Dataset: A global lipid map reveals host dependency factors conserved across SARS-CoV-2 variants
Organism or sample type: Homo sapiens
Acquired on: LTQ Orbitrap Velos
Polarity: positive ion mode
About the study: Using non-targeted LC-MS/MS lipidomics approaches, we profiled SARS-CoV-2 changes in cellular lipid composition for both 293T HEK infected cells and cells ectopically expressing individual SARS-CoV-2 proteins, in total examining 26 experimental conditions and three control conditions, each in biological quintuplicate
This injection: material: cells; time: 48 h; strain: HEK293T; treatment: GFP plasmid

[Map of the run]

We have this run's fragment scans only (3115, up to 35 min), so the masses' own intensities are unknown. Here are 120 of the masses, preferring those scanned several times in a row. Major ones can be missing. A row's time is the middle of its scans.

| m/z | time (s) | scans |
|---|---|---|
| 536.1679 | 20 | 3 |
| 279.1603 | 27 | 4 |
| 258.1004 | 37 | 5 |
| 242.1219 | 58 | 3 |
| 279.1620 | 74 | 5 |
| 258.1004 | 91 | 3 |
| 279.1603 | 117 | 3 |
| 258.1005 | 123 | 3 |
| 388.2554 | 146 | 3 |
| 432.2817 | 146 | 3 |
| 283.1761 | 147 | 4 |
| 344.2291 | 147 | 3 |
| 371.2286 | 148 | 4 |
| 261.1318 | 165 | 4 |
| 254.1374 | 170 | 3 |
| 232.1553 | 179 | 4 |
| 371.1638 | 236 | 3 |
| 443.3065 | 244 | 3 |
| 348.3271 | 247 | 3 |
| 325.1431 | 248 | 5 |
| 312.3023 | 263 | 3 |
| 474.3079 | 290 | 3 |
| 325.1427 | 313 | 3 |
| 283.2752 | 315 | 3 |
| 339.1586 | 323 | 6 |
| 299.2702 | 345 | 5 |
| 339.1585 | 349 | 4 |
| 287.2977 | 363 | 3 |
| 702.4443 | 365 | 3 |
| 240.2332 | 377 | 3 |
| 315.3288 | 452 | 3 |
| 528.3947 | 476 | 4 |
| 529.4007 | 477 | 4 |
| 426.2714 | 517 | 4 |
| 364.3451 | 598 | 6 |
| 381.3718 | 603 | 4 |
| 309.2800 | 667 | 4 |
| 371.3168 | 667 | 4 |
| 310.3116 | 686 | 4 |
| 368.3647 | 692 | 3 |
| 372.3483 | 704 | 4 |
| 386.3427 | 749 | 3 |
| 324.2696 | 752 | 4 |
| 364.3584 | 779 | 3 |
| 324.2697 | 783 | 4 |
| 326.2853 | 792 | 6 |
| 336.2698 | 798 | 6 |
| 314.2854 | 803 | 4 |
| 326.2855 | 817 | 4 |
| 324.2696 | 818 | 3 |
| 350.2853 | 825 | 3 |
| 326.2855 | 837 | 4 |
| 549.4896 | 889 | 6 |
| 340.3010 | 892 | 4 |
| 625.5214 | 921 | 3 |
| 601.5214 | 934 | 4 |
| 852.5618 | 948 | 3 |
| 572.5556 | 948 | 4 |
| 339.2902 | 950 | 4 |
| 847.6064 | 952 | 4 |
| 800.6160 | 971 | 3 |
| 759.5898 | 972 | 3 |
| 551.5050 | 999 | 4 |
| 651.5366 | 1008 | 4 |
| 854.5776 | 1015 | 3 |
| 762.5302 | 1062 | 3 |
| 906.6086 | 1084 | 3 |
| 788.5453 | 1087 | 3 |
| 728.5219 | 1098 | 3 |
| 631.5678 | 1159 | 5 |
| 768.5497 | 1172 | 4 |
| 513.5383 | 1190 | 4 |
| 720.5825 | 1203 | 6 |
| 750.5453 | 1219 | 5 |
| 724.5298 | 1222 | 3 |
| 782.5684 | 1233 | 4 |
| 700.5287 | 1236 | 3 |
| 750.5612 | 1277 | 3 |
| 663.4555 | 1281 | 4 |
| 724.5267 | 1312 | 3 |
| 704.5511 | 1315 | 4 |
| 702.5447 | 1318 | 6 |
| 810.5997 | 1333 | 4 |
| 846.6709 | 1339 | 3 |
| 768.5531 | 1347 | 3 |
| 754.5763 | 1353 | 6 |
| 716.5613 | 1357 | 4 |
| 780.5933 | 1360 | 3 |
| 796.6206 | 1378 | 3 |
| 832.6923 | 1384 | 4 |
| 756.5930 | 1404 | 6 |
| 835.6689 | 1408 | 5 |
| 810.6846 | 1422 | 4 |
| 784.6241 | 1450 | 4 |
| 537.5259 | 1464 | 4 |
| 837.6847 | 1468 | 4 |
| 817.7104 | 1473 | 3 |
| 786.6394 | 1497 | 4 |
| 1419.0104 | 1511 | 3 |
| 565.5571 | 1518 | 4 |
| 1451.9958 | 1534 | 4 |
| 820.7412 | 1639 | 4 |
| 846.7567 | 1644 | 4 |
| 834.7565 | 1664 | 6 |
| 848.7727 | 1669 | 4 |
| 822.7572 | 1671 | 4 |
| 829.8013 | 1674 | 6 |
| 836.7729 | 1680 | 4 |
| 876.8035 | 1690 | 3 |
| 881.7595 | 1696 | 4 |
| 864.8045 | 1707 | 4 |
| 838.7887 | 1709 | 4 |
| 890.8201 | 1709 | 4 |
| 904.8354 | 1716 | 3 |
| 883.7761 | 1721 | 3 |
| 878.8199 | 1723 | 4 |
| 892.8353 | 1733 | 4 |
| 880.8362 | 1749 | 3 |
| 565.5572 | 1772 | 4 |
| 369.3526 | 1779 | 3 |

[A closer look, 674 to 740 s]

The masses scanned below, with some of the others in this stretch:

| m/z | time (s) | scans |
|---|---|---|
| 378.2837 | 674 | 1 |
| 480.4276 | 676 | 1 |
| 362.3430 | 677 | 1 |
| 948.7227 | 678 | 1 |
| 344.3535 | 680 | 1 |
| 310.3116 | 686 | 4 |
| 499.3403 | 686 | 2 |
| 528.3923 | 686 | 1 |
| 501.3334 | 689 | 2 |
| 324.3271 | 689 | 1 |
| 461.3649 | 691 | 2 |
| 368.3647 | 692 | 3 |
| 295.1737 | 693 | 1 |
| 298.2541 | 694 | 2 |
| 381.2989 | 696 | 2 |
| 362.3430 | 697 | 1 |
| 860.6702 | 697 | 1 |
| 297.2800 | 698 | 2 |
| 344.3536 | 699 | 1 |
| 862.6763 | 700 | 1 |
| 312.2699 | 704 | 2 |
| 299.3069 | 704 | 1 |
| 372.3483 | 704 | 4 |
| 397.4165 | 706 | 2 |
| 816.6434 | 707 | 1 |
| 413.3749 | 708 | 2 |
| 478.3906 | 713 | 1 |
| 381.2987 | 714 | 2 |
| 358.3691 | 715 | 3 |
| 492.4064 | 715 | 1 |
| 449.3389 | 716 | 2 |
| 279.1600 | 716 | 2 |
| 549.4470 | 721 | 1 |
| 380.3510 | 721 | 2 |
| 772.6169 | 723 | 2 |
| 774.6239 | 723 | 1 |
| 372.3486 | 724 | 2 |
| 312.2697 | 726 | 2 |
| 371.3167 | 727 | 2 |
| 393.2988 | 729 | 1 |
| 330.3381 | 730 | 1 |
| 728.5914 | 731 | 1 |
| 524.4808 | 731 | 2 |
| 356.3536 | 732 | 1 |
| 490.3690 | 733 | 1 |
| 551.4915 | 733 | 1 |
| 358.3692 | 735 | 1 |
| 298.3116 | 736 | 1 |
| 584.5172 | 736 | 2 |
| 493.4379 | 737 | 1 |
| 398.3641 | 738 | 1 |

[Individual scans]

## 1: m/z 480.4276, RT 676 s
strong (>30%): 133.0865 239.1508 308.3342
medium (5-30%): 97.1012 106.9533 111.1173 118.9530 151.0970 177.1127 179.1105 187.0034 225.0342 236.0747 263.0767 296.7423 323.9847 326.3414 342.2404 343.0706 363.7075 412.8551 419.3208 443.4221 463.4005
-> Likely formula C26H54O6 ([M+NH4]+, ion C26H58NO6+). Class: Organooxygen compounds.
Chance of each structure for C26H54O6 [M+NH4]+: 2-[2-[2-[2-(2-hexadecoxyethoxy)ethoxy]ethoxy]ethoxy]ethanol, CCCCCCCCCCCCCCCCOCCOCCOCCOCCOCCO, p=0.52; none of these, p=0.48
Peak assignments: 463.4005 = C26H55O6+ (NH3 lost); 151.0970 = C6H15O4+; 111.1173 = C8H15+; 97.1012 = C7H13+

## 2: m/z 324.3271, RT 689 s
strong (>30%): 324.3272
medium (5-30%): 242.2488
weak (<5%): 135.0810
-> Ion formula C21H42NO+; adduct and structure open.
Peak assignments: 324.3272 = precursor; 242.2488 = C15H32NO+ (C6H10 lost)

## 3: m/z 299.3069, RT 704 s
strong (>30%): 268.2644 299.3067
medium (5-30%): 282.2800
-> Likely formula C18H38N2O ([M+H]+, ion C18H39N2O+).
Peak assignments: 299.3067 = precursor; 282.2800 = C18H36NO+ (NH3 lost); 268.2644 = C17H34NO+ (CH5N lost)

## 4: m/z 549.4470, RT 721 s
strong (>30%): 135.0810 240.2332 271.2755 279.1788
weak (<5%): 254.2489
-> Tentative formulas, best first: C33H61N2O2S+ 0.84. Top candidate: [M+H]+ of C33H60N2O2S. Assuming C33H61N2O2S+: assigned ions: 279.1788 C17H27OS+, 271.2755 C16H35N2O+, 254.2489 C16H32NO+, 240.2332 C15H30NO+, 135.0810 C9H11O+. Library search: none.

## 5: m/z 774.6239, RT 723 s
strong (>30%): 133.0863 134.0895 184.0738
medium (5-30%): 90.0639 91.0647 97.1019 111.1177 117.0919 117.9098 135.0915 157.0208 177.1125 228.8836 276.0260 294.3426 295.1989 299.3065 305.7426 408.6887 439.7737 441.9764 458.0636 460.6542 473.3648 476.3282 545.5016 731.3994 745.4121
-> Low-mass fragments fit 133.0863 C6H13O3+, 111.1177 C8H15+, 97.1019 C7H13+. Possible markers: 133.0863 (polyethylene glycol unit). No formula scored well. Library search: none.

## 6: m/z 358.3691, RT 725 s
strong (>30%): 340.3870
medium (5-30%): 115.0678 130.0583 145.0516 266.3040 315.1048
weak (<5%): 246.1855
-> Best ion formula, uncertain: C22H48NO2+. Some main peaks are unassigned, so the spectrum may be mixed.

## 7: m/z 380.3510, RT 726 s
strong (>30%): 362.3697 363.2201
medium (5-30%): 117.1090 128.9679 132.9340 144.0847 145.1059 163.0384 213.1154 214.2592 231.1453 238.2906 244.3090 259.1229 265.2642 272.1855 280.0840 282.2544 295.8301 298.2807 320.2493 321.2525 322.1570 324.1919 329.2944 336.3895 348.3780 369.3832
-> Best ion formula, uncertain: C22H47NNaO2+. Another ion of the same compound would help confirm this. Some main peaks are unassigned, so the spectrum may be mixed.

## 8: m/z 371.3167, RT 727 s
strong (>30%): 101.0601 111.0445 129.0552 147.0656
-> [M+H]+ of C22H42O4, probably Di(2-ethylhexyl) adipate, CCCCC(CC)COC(=O)CCCCC(=O)OCC(CC)CCCC. Class: Fatty Acyls.
Chance of each structure for C22H42O4 [M+H]+: Di(2-ethylhexyl) adipate, CCCCC(CC)COC(=O)CCCCC(=O)OCC(CC)CCCC, p=0.75; Dioctyl adipate, CCCCCCCCOC(=O)CCCCC(=O)OCCCCCCCC, p=0.07; none of these, p=0.18
Peak assignments: 147.0656 = C6H11O4+; 129.0552 = C6H9O3+; 111.0445 = C6H7O2+; 101.0601 = C5H9O2+

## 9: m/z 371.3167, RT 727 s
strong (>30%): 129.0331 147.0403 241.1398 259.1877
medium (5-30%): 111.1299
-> Ion formula C22H43O4+; adduct and structure open. This scan alone may not settle the call. Some main peaks are unassigned, so the spectrum may be mixed.

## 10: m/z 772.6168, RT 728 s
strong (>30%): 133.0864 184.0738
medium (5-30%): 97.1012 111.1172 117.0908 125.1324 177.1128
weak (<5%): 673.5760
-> Low-mass fragments fit 133.0864 C6H13O3+, 111.1172 C8H15+, 97.1012 C7H13+. Possible markers: 133.0864 (polyethylene glycol unit). No formula scored well. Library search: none.

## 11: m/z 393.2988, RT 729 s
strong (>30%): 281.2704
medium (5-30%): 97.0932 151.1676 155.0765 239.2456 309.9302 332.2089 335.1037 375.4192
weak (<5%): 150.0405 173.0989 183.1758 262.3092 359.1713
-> Comes out with scan 8, and the two masses fit one molecule, C22H42O4, as [M+H]+ there and [M+Na]+ here. So this ion is probably C22H42NaO4+.

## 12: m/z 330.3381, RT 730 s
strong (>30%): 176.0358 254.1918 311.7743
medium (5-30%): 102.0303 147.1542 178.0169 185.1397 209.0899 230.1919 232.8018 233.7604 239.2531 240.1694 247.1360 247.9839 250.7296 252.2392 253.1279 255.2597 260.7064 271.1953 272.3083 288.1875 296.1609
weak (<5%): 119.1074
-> Best ion formula, uncertain: C20H44NO2+. This scan alone may not settle the call. Some main peaks are unassigned, so the spectrum may be mixed.

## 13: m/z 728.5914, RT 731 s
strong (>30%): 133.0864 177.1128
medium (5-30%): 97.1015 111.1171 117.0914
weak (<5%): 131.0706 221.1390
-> Tentatively CCCCCCCCCCCCCCCCCCOCCOCCOCCOCCOCCOCCOCCOCCOCCOCCO or a related isomer (C38H78O11, [M+NH4]+). Class: Organooxygen compounds.
Peak assignments: 131.0706 = C6H11O3+; 117.0914 = C6H13O2+; 111.1171 = C8H15+; 97.1015 = C7H13+

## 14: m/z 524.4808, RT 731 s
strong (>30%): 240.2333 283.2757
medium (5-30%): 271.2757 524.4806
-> Tentative formulas, best first: C31H62N3O3+ 0.36. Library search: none.

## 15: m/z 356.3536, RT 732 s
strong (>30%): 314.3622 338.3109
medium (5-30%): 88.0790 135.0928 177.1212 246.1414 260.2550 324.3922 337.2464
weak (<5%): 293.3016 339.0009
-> Best ion formula, uncertain: C22H46NO2+. Some main peaks are unassigned, so the spectrum may be mixed.

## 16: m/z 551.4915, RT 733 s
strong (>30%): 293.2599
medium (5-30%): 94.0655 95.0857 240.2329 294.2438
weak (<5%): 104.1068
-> Low-mass fragments fit 95.0857 C7H11+, 94.0655 C6H8N+. Tentative formulas, best first: C32H63N4O3+ 0.32. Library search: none.

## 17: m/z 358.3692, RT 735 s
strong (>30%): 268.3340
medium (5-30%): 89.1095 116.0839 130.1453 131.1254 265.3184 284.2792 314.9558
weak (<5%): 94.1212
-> Best ion formula, uncertain: C22H48NO2+.

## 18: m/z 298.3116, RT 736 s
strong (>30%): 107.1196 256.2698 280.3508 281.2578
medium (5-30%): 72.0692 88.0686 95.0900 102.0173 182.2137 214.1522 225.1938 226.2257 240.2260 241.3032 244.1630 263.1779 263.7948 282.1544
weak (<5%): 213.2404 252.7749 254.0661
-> Ion formula C19H40NO+; adduct and structure open. This scan alone may not settle the call. Some main peaks are unassigned, so the spectrum may be mixed.

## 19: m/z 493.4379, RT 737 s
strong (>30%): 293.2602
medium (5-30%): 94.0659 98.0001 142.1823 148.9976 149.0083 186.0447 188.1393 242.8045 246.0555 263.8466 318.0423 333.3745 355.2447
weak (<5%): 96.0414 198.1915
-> Best ion formula, uncertain: C30H57N2O3+. This scan alone may not settle the call.
Peak assignments: 293.2602 = C18H33N2O+; 94.0659 = C6H8N+

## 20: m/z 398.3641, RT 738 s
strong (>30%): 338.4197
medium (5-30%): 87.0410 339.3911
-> Best ion formula, uncertain: C24H48NO3+. This scan alone may not settle the call. Some main peaks are unassigned, so the spectrum may be mixed.

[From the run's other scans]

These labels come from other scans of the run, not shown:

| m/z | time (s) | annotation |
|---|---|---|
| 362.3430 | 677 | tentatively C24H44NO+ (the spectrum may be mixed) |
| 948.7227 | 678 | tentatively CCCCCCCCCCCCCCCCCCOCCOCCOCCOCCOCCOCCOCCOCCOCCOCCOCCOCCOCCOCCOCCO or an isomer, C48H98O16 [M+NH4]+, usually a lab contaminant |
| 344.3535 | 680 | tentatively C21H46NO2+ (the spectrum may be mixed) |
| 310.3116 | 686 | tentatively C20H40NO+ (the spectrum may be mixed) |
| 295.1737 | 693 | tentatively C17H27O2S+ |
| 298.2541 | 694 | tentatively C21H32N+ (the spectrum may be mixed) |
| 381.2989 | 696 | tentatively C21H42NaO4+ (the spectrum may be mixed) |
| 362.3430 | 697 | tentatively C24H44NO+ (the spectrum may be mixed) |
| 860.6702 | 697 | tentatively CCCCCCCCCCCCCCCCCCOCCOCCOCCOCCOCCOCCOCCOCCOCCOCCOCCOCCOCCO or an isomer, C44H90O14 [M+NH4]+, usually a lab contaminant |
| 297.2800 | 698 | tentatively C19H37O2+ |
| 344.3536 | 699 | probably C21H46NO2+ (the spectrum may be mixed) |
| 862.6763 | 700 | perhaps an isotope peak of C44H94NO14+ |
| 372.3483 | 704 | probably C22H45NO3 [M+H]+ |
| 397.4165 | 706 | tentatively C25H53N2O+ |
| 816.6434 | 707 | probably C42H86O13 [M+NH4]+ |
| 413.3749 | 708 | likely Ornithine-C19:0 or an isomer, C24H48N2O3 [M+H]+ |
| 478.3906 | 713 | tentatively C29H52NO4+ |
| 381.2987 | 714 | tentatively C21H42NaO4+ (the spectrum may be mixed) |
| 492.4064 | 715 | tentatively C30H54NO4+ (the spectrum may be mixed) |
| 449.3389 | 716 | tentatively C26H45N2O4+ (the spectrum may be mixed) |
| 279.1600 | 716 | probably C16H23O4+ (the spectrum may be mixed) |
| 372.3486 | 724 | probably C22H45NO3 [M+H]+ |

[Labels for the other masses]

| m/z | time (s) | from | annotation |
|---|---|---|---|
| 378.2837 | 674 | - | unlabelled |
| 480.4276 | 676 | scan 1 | probably C26H54O6 [M+NH4]+ |
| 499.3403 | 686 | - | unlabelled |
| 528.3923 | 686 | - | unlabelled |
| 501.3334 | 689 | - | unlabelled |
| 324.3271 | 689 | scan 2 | C21H42NO+ |
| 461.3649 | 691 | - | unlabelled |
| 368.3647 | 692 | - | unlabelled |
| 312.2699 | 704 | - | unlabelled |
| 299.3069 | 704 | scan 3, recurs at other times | probably C18H38N2O [M+H]+ (perhaps background, or a peak's tail) |
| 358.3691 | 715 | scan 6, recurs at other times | tentatively C22H48NO2+ (the spectrum may be mixed) (perhaps background, or a peak's tail) |
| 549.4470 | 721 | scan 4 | unlabelled |
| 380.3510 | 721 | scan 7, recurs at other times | tentatively C22H47NNaO2+ (the spectrum may be mixed) (perhaps background, or a peak's tail) |
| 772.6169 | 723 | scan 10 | unlabelled |
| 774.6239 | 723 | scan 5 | unlabelled |
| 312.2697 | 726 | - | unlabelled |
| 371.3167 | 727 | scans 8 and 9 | likely Di(2-ethylhexyl) adipate, C22H42O4 [M+H]+, usually a lab contaminant |
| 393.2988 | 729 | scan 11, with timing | probably [M+Na]+ of the molecule that gives 371.3167 (likely Di(2-ethylhexyl) adipate), usually a lab contaminant |
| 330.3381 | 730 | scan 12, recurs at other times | tentatively C20H44NO2+ (the spectrum may be mixed) (perhaps background, or a peak's tail) |
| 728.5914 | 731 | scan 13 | tentatively CCCCCCCCCCCCCCCCCCOCCOCCOCCOCCOCCOCCOCCOCCOCCOCCO or an isomer, C38H78O11 [M+NH4]+, usually a lab contaminant |
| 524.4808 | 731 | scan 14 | unlabelled |
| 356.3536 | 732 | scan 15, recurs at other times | tentatively C22H46NO2+ (the spectrum may be mixed) (perhaps background, or a peak's tail) |
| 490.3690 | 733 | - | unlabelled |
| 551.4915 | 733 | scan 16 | unlabelled |
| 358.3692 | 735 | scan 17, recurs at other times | tentatively C22H48NO2+ (perhaps background, or a peak's tail) |
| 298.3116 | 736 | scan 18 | probably C19H40NO+ (the spectrum may be mixed) |
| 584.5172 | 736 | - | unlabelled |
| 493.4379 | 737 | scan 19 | tentatively C30H57N2O3+ |
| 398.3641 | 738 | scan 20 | tentatively C24H48NO3+ (the spectrum may be mixed) |

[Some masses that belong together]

- At 727 s, 2 masses probably come from one molecule, likely Di(2-ethylhexyl) adipate (C22H42O4), usually a lab contaminant: 371.3167 [M+H]+ and 393.2988 [M+Na]+.